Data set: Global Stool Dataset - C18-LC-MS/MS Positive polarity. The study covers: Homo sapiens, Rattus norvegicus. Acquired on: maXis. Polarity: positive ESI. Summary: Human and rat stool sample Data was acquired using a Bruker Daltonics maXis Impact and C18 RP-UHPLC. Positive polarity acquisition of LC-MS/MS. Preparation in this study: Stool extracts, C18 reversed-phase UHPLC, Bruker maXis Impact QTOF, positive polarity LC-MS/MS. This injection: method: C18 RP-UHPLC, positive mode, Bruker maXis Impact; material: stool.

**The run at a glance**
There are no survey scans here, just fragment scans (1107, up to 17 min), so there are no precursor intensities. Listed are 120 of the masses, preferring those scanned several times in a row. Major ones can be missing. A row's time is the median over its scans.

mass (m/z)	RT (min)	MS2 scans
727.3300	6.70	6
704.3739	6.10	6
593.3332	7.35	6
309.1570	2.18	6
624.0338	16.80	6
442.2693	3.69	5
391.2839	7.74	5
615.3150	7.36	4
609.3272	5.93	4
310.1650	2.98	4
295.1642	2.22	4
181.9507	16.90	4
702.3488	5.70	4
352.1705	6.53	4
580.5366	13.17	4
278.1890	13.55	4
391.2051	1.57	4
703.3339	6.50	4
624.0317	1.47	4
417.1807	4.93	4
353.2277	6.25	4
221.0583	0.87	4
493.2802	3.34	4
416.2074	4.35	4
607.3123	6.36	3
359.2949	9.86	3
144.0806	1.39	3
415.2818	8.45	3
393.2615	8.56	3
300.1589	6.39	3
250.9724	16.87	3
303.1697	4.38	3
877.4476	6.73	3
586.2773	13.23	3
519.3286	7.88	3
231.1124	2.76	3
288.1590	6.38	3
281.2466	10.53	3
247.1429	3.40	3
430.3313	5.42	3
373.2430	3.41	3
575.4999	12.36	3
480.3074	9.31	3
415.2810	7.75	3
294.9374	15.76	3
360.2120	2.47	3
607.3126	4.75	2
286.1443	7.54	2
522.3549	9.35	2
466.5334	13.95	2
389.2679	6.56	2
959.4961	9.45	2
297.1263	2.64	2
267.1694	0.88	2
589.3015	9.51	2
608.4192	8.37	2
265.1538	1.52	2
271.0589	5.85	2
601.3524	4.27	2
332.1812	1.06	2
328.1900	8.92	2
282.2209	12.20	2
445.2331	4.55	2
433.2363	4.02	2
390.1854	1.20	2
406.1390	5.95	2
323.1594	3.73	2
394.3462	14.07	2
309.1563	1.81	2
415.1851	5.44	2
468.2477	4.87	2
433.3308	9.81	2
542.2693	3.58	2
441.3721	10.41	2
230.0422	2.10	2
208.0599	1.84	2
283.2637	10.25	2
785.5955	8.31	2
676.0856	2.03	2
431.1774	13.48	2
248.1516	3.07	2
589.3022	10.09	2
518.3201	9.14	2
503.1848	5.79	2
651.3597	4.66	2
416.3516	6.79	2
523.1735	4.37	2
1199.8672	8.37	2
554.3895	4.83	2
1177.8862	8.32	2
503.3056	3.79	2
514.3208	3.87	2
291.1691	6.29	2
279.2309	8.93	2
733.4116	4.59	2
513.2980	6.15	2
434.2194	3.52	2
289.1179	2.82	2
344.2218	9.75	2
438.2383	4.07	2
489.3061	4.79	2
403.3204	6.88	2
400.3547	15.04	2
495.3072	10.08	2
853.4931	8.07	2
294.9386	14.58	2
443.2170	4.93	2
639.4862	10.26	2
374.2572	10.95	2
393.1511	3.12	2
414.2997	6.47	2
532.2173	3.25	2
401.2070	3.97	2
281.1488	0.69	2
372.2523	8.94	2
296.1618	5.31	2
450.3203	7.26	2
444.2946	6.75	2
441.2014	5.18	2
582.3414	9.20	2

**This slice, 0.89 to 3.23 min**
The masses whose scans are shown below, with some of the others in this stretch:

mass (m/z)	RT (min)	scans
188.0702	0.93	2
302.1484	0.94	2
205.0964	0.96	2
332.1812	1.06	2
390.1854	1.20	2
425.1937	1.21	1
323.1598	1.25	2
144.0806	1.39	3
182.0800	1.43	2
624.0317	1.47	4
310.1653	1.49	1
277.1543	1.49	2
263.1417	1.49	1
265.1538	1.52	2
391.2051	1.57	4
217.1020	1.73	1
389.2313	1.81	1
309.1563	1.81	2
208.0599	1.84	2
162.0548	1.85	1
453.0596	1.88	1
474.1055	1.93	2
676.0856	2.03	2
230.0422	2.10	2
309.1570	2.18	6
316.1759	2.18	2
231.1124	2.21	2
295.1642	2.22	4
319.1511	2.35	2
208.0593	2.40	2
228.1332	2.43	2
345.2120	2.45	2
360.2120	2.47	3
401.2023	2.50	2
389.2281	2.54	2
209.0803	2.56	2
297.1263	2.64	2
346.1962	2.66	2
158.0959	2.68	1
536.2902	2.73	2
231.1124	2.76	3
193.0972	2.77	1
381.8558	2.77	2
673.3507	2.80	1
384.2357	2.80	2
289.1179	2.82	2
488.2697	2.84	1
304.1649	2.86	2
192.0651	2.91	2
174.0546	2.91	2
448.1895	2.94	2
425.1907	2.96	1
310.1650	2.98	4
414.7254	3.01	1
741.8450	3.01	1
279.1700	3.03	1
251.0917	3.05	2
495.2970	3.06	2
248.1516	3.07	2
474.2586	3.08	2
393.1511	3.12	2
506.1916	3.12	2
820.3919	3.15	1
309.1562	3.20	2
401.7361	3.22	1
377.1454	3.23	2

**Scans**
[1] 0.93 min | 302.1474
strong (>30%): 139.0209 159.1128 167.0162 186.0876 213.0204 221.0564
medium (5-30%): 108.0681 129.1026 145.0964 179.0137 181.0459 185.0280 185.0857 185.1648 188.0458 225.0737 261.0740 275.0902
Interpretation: Small ions: 159.1128 C7H15N2O2+, 145.0964 C6H13N2O2+. Formula: undetermined. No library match.

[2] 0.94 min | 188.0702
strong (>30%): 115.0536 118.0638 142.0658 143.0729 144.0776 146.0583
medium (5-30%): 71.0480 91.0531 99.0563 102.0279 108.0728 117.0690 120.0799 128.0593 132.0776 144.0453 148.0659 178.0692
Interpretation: Composition C11H10NO2+; not identified further. Confidence 0.99.
Annotated peaks: 91.0531 C7H7+ loss of C4H3NO2 | 115.0536 C9H7+ loss of C2H3NO2 | 117.0690 C9H9+ loss of C2HNO2 | 118.0638 C8H8N+ loss of C3H2O2 | 143.0729 C10H9N+•

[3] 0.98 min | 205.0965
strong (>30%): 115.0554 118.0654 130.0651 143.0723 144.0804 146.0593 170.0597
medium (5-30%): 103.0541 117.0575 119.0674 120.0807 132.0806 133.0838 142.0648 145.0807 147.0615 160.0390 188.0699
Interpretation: Formula C11H12N2O2, ion [M+H]+. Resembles Tryptophan (NC(Cc1c[nH]c2ccccc12)C(=O)O) but not peak for peak; possibly an isomer.
Annotated peaks: 117.0575 C8H7N+• | 118.0654 C8H8N+ loss of C3H5NO2 | 130.0651 C9H8N+ loss of C2H5NO2 | 132.0806 C9H10N+ loss of C2H3NO2 | 142.0648 C10H8N+ loss of CH5NO2 | 143.0723 C10H9N+• | 144.0804 C10H10N+ loss of CH3NO2 | 146.0593 C9H8NO+ loss of C2H5NO | 170.0597 C11H8NO+ loss of H2O + NH3 | 188.0699 C11H10NO2+ loss of NH3

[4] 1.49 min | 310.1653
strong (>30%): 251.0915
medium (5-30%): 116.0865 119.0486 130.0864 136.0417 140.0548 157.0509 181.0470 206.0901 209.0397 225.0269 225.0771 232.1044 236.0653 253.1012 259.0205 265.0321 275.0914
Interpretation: [M]+ of C16H24NO5; best candidate, uncertain: Sinapine, COc1cc(C=CC(=O)OCC[N+](C)(C)C)cc(OC)c1O. Some main peaks are unassigned, so the spectrum may be mixed.

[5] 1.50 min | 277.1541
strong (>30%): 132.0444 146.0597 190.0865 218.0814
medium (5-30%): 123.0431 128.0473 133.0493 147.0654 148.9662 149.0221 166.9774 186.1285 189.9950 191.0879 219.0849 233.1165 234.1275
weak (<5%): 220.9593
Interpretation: Tentative composition C15H21N2O3+. Confidence 0.68.
Possible structures for C15H21N2O3 [M]+ (probability): C[N+](C)(C)CCOC(=O)CC1C(=O)Nc2ccccc21 (in silico) (0.13) | C[N+](C)(C)CCOC(=O)Cc1c[nH]c2ccc(O)cc12 (in silico) (0.03) | other (0.84)
Annotated peaks: 123.0431 C7H7O2+ loss of C8H14N2O | 132.0444 C8H6NO+ loss of C7H15NO2 | 146.0597 C9H8NO+ loss of C6H13NO2 | 149.0221 C8H5O3+ loss of C7H16N2 | 190.0865 C11H12NO2+ loss of C4H9NO | 218.0814 C12H12NO3+ loss of C3H9N | 233.1165 C14H17O3+ loss of CH4N2

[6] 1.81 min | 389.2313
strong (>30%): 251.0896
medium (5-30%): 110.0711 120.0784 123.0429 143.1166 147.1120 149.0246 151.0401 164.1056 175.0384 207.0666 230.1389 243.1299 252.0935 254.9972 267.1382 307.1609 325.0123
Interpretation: Tentative composition C23H33O5+. Confidence 0.56.
Annotated peaks: 123.0429 C7H7O2+ | 175.0384 C10H7O3+ | 251.0896 C13H15O5+ loss of C10H18

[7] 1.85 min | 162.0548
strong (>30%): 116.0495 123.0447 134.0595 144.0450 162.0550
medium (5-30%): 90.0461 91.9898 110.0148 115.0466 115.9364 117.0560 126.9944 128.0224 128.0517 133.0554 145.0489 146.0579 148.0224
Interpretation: Composition C9H8NO2+; not identified further. May be an in-source fragment.

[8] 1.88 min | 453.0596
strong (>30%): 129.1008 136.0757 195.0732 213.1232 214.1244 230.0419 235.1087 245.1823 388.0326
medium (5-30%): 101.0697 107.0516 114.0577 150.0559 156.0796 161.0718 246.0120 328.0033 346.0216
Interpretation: Small ions: 156.0796 C11H10N+, 136.0757 C8H10NO+. Possible markers: 136.0757 (tyrosine immonium). Formula: undetermined. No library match.

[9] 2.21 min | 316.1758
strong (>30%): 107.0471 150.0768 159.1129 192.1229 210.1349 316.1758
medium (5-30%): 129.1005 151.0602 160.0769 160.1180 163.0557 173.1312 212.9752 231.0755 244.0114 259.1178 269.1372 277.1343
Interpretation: Small ions: 173.1312 C13H17+, 150.0768 C6H8N5+. Formula: undetermined. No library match.

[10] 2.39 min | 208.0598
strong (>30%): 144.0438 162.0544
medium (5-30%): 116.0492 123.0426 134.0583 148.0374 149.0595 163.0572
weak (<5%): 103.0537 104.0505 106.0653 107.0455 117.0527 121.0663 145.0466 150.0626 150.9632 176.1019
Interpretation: Losses from the precursor: CH2O2 to 162.0544, CH2O2 + H2O to 144.0438, C2H2O3 to 134.0583. Ranked ion formulas (unconfirmed): C10H10NO4+ 0.91. Top candidate: [M+H]+ of C10H9NO4. If C10H10NO4+: peaks explained: 162.0544 C9H8NO2+, 149.0595 C9H9O2+, 144.0438 C9H6NO+, 116.0492 C8H6N+, 106.0653 C7H8N+. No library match.

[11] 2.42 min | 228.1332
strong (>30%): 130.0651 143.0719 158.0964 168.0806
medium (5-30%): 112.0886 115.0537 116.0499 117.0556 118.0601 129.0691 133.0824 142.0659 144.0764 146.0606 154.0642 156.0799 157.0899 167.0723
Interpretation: Formula: undetermined. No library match.

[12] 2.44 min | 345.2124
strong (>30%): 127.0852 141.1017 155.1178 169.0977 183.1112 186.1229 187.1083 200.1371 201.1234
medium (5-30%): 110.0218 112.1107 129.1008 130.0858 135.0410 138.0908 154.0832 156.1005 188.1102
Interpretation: Likely formula C15H28N4O5 ([M+H]+, ion C15H29N4O5+). A better scan would help confirm this. Confidence 0.93.
Possible structures for C15H28N4O5 [M+H]+ (probability): Asn-Val-Leu, CC(C)CC(NC(=O)C(NC(=O)C(N)CC(N)=O)C(C)C)C(=O)O (0.17) | Asn-Val-Ile, CCC(C)C(NC(=O)C(NC(=O)C(N)CC(N)=O)C(C)C)C(=O)O (0.05) | other (0.78)
Annotated peaks: 130.0858 C6H12NO2+ | 138.0908 C8H12NO+ | 141.1017 C7H13N2O+ | 155.1178 C8H15N2O+ loss of C7H14N2O4 | 183.1112 C9H15N2O2+ loss of C6H14N2O3 | 186.1229 C8H16N3O2+ loss of C7H13NO3 | 201.1234 C9H17N2O3+ loss of C6H12N2O2

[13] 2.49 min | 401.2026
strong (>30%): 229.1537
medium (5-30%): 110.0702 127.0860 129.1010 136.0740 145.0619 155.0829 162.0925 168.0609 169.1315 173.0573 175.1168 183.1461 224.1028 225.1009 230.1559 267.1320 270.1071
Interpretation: Likely formula C17H28N4O7 ([M+H]+, ion C17H29N4O7+). Confidence 0.74.
Possible structures for C17H28N4O7 [M+H]+ (probability): CC(C)CC(NC(=O)C1CCCN1C(=O)CNC(=O)C(N)CC(=O)O)C(=O)O (in silico) (0.06) | CCC(C)C(NC(=O)C1CCCN1C(=O)CNC(=O)C(N)CC(=O)O)C(=O)O (in silico) (0.03) | CCC(C)C(NC(=O)C1CCCN1C(=O)C(CC(=O)O)NC(=O)CN)C(=O)O (in silico) (0.03) | other (0.88)
Annotated peaks: 110.0702 C5H8N3+ | 127.0860 C6H11N2O+ | 129.1010 C6H13N2O+ | 136.0740 C6H8N4+• | 168.0609 C3H10N3O5+ | 173.0573 C9H7N3O+• | 224.1028 C10H14N3O3+ loss of C7H15NO4 | 225.1009 C14H13N2O+ | 229.1537 C11H21N2O3+ loss of C6H8N2O4 | 267.1320 C13H19N2O4+ loss of C4H10N2O3 | 270.1071 C11H16N3O5+ loss of C6H13NO2

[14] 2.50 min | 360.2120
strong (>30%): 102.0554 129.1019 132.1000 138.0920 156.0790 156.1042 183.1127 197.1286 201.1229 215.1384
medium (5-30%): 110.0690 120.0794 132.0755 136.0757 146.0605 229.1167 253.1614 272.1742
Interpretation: Tentative composition C16H30N3O6+. Confidence 0.66.
Possible structures for C16H29N3O6 [M+H]+ (probability): Glu-Val-Leu, CC(C)CC(NC(=O)C(NC(=O)C(N)CCC(=O)O)C(C)C)C(=O)O (0.15) | Leu-Glu-Val, CC(C)CC(N)C(=O)NC(CCC(=O)O)C(=O)NC(C(=O)O)C(C)C (0.08) | Ile-Glu-Val, CCC(C)C(N)C(=O)NC(CCC(=O)O)C(=O)NC(C(=O)O)C(C)C (0.07) | Val-Glu-Leu, CC(C)CC(NC(=O)C(CCC(=O)O)NC(=O)C(N)C(C)C)C(=O)O (0.05) | Val-Glu-Ile, CCC(C)C(NC(=O)C(CCC(=O)O)NC(=O)C(N)C(C)C)C(=O)O (0.04) | other (0.61)
Annotated peaks: 102.0554 C4H8NO2+ | 129.1019 C6H13N2O+ | 132.0755 C4H10N3O2+ | 136.0757 C8H10NO+ | 146.0605 C9H8NO+ | 183.1127 C9H15N2O2+ loss of C7H15NO4 | 197.1286 C10H17N2O2+ loss of C6H13NO4 | 201.1229 C9H17N2O3+ loss of C7H13NO3 | 215.1384 C10H19N2O3+ loss of C6H11NO3 | 229.1167 C10H17N2O4+ loss of C6H13NO2

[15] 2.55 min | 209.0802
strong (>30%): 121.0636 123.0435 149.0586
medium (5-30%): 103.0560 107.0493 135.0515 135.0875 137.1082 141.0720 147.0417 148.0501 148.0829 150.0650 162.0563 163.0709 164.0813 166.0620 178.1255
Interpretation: Composition C11H13O4+; not identified further. Confidence 1.00.
Annotated peaks: 107.0493 C7H7O+ loss of C4H6O3 | 121.0636 C8H9O+ loss of C3H4O3 | 123.0435 C7H7O2+ loss of C4H6O2 | 149.0586 C9H9O2+ loss of C2H4O2

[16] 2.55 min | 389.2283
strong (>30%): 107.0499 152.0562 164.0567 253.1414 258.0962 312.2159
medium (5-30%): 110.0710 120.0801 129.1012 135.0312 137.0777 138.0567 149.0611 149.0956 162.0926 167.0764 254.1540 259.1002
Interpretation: Small ions: 149.0956 C10H13O+, 120.0801 C8H10N+, 110.0710 C5H8N3+. Possible markers: 120.0801 (phenylalanine immonium). Formula: undetermined. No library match.

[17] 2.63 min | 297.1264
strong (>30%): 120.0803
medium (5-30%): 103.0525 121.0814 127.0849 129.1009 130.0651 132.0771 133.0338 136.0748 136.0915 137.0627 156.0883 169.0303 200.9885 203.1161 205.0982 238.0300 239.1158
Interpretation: Likely formula C14H20N2O3S ([M+H]+, ion C14H21N2O3S+). Confidence 0.76.
Annotated peaks: 120.0803 C8H10N+ loss of C6H11NO3S | 129.1009 C6H13N2O+ loss of C8H8O2S | 130.0651 C9H8N+ loss of C5H13NO3S | 136.0748 C8H10NO+ loss of C6H11NO2S | 137.0627 C5H13O2S+ loss of C9H8N2O | 169.0303 C8H9O2S+ loss of C6H12N2O

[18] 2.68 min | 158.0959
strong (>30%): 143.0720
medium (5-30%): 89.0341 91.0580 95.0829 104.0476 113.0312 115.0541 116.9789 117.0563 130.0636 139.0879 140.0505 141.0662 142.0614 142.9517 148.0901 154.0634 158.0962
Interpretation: Composition C11H12N+; not identified further. May be an in-source fragment. Confidence 0.99.
Annotated peaks: 115.0541 C9H7+ loss of C2H5N | 117.0563 C8H7N+• | 143.0720 C10H9N+• | 158.0962 C11H12N+ (precursor)

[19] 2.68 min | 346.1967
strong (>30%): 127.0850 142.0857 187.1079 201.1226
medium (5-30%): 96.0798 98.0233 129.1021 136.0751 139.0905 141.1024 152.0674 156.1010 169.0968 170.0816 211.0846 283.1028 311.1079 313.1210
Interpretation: Tentative composition C15H28N3O6+. Confidence 0.54.
Possible structures for C15H27N3O6 [M+H]+ (probability): Asp-Val-Leu, CC(C)CC(NC(=O)C(NC(=O)C(N)CC(=O)O)C(C)C)C(=O)O (0.09) | Leu-Asp-Val, CC(C)CC(N)C(=O)NC(CC(=O)O)C(=O)NC(C(=O)O)C(C)C (0.08) | Val-Asp-Ile, CCC(C)C(NC(=O)C(CC(=O)O)NC(=O)C(N)C(C)C)C(=O)O (0.04) | other (0.79)
Annotated peaks: 96.0798 C6H10N+ | 98.0233 C4H4NO2+ | 129.1021 C6H13N2O+ | 136.0751 C8H10NO+ | 141.1024 C7H13N2O+ | 142.0857 C7H12NO2+ | 156.1010 C8H14NO2+ loss of C7H14N2O4 | 169.0968 C8H13N2O2+ loss of C7H15NO4 | 170.0816 C8H12NO3+ loss of C7H16N2O3 | 187.1079 C8H15N2O3+ loss of C7H13NO3 | 201.1226 C9H17N2O3+ loss of C6H11NO3

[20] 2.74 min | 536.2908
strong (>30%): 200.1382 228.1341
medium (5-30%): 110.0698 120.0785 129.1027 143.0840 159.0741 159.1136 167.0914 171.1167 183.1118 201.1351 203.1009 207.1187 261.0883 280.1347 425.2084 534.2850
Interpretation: Small ions: 171.1167 C13H15+. Formula: undetermined. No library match.

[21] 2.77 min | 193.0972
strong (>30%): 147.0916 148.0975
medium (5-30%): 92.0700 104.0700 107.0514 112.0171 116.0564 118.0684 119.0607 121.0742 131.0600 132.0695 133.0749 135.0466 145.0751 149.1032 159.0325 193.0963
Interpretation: Likely formula C10H12N2O2 ([M+H]+, ion C10H13N2O2+). A better scan would help confirm this. Confidence 0.71.
Annotated peaks: 104.0700 C4H10NO2+ loss of C6H3N | 119.0607 C7H7N2+ loss of C3H6O2 | 131.0600 C8H7N2+ loss of C2H6O2 | 133.0749 C8H9N2+ loss of C2H4O2 | 145.0751 C9H9N2+ loss of CH4O2 | 147.0916 C9H11N2+ loss of CH2O2 | 193.0963 C10H13N2O2+ (precursor)

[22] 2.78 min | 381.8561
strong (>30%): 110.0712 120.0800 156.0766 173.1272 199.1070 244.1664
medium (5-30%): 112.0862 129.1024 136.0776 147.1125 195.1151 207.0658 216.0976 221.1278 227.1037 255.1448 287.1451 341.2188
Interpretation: Small ions: 147.1125 C6H15N2O2+, 129.1024 C6H13N2O+, 120.0800 C8H10N+, 112.0862 C5H10N3+. Possible markers: 120.0800 (phenylalanine immonium). Formula: undetermined. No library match.

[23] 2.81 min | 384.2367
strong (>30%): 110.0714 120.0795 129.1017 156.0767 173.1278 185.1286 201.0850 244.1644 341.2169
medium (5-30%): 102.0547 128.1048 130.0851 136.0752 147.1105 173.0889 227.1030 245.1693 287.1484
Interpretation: Small ions: 173.1278 C8H17N2O2+, 136.0752 C8H10NO+, 129.1017 C6H13N2O+, 102.0547 C4H8NO2+. Possible markers: 136.0752 (tyrosine immonium). Formula: undetermined. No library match.

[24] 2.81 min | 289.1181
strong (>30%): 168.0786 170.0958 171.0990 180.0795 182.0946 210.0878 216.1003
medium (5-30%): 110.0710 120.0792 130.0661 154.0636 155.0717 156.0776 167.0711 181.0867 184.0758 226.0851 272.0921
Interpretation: Likely formula C15H16N2O4 ([M+H]+, ion C15H17N2O4+).

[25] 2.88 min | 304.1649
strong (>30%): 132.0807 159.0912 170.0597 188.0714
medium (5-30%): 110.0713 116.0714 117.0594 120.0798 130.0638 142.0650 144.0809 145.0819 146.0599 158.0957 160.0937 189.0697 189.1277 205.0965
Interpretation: [M+H]+ of C16H21N3O3; a weak lead is tryptophylvaline, CC(C)C(NC(=O)C(N)Cc1c[nH]c2ccccc12)C(=O)O or something close to it. Confidence 0.67.
Annotated peaks: 110.0713 C5H8N3+ loss of C11H14O3 | 120.0798 C8H10N+ loss of C8H12N2O3 | 130.0638 C9H8N+ loss of C7H14N2O3 | 132.0807 C9H10N+ loss of C7H12N2O3 | 142.0650 C10H8N+ loss of C6H14N2O3 | 144.0809 C10H10N+ loss of C6H12N2O3 | 146.0599 C9H8NO+ loss of C7H14N2O2 | 158.0957 C11H12N+ loss of C5H10N2O3 | 159.0912 C10H11N2+ loss of C6H11NO3 | 170.0597 C11H8NO+ loss of C5H14N2O2 | 189.0697 C15H9+ | 189.1277 C13H17O+ loss of C3H5N3O2 | 205.0965 C11H13N2O2+ loss of C5H9NO

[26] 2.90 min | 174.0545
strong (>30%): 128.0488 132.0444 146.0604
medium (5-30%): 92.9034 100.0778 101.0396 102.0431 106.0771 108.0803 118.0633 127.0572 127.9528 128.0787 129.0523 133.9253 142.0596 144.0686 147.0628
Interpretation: Likely formula C10H7NO2 ([M+H]+, ion C10H8NO2+). Confidence 0.90.
Possible structures (probability): 1-Nitroso-2-naphthol, O=Nc1c(O)ccc2ccccc12 as [M+H]+ (0.11) | (2-oxo-2,3-dihydro-1H-indol-3-yl)acetic acid, O=C(O)CC1C(O)=Nc2ccccc21 as [M+H-H2O]+ (0.09) | 2-quinolinecarboxylic acid, O=C(O)c1ccc2ccccc2n1 as [M+H]+ (0.06) | other (0.74)
Annotated peaks: 128.0488 C9H6N+ loss of CH2O2 | 132.0444 C8H6NO+ loss of C2H2O | 146.0604 C9H8NO+ loss of CO

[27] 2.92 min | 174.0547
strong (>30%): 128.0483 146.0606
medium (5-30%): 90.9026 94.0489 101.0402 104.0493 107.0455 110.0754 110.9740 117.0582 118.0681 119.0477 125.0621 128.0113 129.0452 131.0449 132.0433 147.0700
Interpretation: Likely formula C10H7NO2 ([M+H]+, ion C10H8NO2+). Confidence 0.83.
Possible structures (probability): 1-Nitroso-2-naphthol, O=Nc1c(O)ccc2ccccc12 as [M+H]+ (0.11) | (2-oxo-2,3-dihydro-1H-indol-3-yl)acetic acid, O=C(O)CC1C(O)=Nc2ccccc21 as [M+H-H2O]+ (0.09) | 2-quinolinecarboxylic acid, O=C(O)c1ccc2ccccc2n1 as [M+H]+ (0.07) | other (0.73)
Annotated peaks: 104.0493 C7H6N+ loss of C3H2O2 | 128.0483 C9H6N+ loss of CH2O2 | 132.0433 C8H6NO+ loss of C2H2O | 146.0606 C9H8NO+ loss of CO

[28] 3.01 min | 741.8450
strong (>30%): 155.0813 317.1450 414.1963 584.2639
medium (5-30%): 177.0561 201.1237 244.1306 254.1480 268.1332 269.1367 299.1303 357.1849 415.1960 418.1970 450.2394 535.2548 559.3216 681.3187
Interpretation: Small ions: 155.0813 C7H11N2O2+. Formula: undetermined. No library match.

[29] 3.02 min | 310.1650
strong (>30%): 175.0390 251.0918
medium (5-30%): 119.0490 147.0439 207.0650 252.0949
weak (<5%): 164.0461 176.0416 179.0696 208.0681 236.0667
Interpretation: Composition C16H24NO5+; not identified further.

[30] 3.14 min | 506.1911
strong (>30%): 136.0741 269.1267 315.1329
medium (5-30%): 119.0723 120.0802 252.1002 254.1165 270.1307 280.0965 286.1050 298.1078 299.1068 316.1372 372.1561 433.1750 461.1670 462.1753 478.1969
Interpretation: Likely formula C27H27N3O7 ([M+H]+, ion C27H28N3O7+). Confidence 0.94.
Possible structures for C27H27N3O7 [M+H]+ (probability): NC1Cc2ccc(O)c(c2)Oc2ccc(cc2)CC(C(=O)O)NC(=O)C(Cc2ccc(O)cc2)NC1=O (in silico) (0.14) | NC1Cc2ccc(cc2)Oc2cc(ccc2O)CC(C(=O)O)N=C(O)C(Cc2ccc(O)cc2)N=C1O (in silico) (0.03) | other (0.83)
Annotated peaks: 119.0723 C8H9N+• | 120.0802 C8H10N+ | 252.1002 C16H14NO2+ | 254.1165 C16H16NO2+ | 269.1267 C16H17N2O2+ | 280.0965 C17H14NO3+ | 286.1050 C13H18O7+• | 298.1078 C20H14N2O+• | 299.1068 C21H15O2+ | 315.1329 C17H19N2O4+ loss of C10H9NO3 | 372.1561 C21H24O6+• | 433.1750 C25H25N2O5+ loss of C2H3NO2 | 462.1753 C26H26N2O6+• | 478.1969 C26H28N3O6+ loss of CO

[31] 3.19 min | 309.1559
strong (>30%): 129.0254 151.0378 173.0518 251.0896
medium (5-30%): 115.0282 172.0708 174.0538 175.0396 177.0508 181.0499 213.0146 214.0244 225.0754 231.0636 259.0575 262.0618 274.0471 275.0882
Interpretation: Small ions: 172.0708 C6H10N3O3+. Formula: undetermined. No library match.

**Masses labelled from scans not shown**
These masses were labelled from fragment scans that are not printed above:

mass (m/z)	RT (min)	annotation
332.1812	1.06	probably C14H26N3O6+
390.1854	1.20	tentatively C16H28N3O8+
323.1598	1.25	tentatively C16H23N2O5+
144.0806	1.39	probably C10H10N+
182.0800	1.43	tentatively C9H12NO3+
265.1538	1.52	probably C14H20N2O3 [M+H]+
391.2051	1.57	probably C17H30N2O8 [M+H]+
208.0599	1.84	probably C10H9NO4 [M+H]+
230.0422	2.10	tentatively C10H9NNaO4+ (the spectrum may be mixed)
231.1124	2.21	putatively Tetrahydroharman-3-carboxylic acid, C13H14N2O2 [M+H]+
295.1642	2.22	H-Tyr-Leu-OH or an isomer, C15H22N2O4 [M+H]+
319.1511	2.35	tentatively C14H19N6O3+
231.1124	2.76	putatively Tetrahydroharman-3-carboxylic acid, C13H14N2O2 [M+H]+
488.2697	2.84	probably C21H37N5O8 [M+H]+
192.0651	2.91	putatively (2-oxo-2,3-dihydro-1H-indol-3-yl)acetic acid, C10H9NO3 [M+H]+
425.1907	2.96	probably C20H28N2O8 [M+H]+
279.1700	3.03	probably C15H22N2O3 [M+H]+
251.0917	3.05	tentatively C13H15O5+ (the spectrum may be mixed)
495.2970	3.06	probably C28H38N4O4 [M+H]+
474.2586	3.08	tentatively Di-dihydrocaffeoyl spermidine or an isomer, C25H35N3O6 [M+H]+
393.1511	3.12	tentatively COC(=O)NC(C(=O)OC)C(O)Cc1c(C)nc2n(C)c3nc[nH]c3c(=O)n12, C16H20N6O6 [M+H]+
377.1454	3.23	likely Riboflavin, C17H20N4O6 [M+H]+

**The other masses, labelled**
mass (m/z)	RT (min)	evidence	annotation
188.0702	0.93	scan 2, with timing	probably [M+H-NH3]+ of the molecule that gives 205.0964 (tentatively Tryptophan or an isomer)
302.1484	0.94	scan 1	unlabelled
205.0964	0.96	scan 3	tentatively Tryptophan or an isomer, C11H12N2O2 [M+H]+
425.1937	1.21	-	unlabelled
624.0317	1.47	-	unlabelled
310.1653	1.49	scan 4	tentatively Sinapine, C16H24NO5 [M]+ (the spectrum may be mixed)
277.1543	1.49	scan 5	tentatively C15H21N2O3+
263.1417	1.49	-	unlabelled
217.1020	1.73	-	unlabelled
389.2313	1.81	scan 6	tentatively C23H33O5+
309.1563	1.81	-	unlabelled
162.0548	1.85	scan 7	probably C9H8NO2+
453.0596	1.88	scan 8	unlabelled
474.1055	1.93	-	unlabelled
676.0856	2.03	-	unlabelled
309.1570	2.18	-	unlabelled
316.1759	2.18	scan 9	unlabelled
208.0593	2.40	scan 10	unlabelled
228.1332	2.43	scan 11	unlabelled
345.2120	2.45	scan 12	probably C15H28N4O5 [M+H]+
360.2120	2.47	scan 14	tentatively C16H30N3O6+
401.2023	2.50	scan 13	probably C17H28N4O7 [M+H]+
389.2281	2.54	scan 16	unlabelled
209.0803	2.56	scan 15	C11H13O4+
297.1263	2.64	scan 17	probably C14H20N2O3S [M+H]+
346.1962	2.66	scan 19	tentatively C15H28N3O6+
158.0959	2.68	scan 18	C11H12N+
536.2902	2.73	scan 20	unlabelled
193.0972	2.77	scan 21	probably C10H12N2O2 [M+H]+
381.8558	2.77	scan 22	unlabelled
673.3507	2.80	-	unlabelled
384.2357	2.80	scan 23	unlabelled
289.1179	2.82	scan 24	probably C15H16N2O4 [M+H]+
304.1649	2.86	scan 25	tentatively tryptophylvaline or an isomer, C16H21N3O3 [M+H]+
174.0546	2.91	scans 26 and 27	probably C10H7NO2 [M+H]+
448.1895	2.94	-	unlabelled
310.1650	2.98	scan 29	probably C16H24NO5+
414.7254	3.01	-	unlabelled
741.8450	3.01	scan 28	unlabelled
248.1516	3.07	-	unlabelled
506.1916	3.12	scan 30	probably C27H27N3O7 [M+H]+
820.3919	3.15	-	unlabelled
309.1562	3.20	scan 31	unlabelled
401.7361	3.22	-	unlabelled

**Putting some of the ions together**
- At 0.96 min, 2 masses probably come from one molecule, tentatively Tryptophan or an isomer (C11H12N2O2): 205.0964 [M+H]+ and 188.0702 [M+H-NH3]+.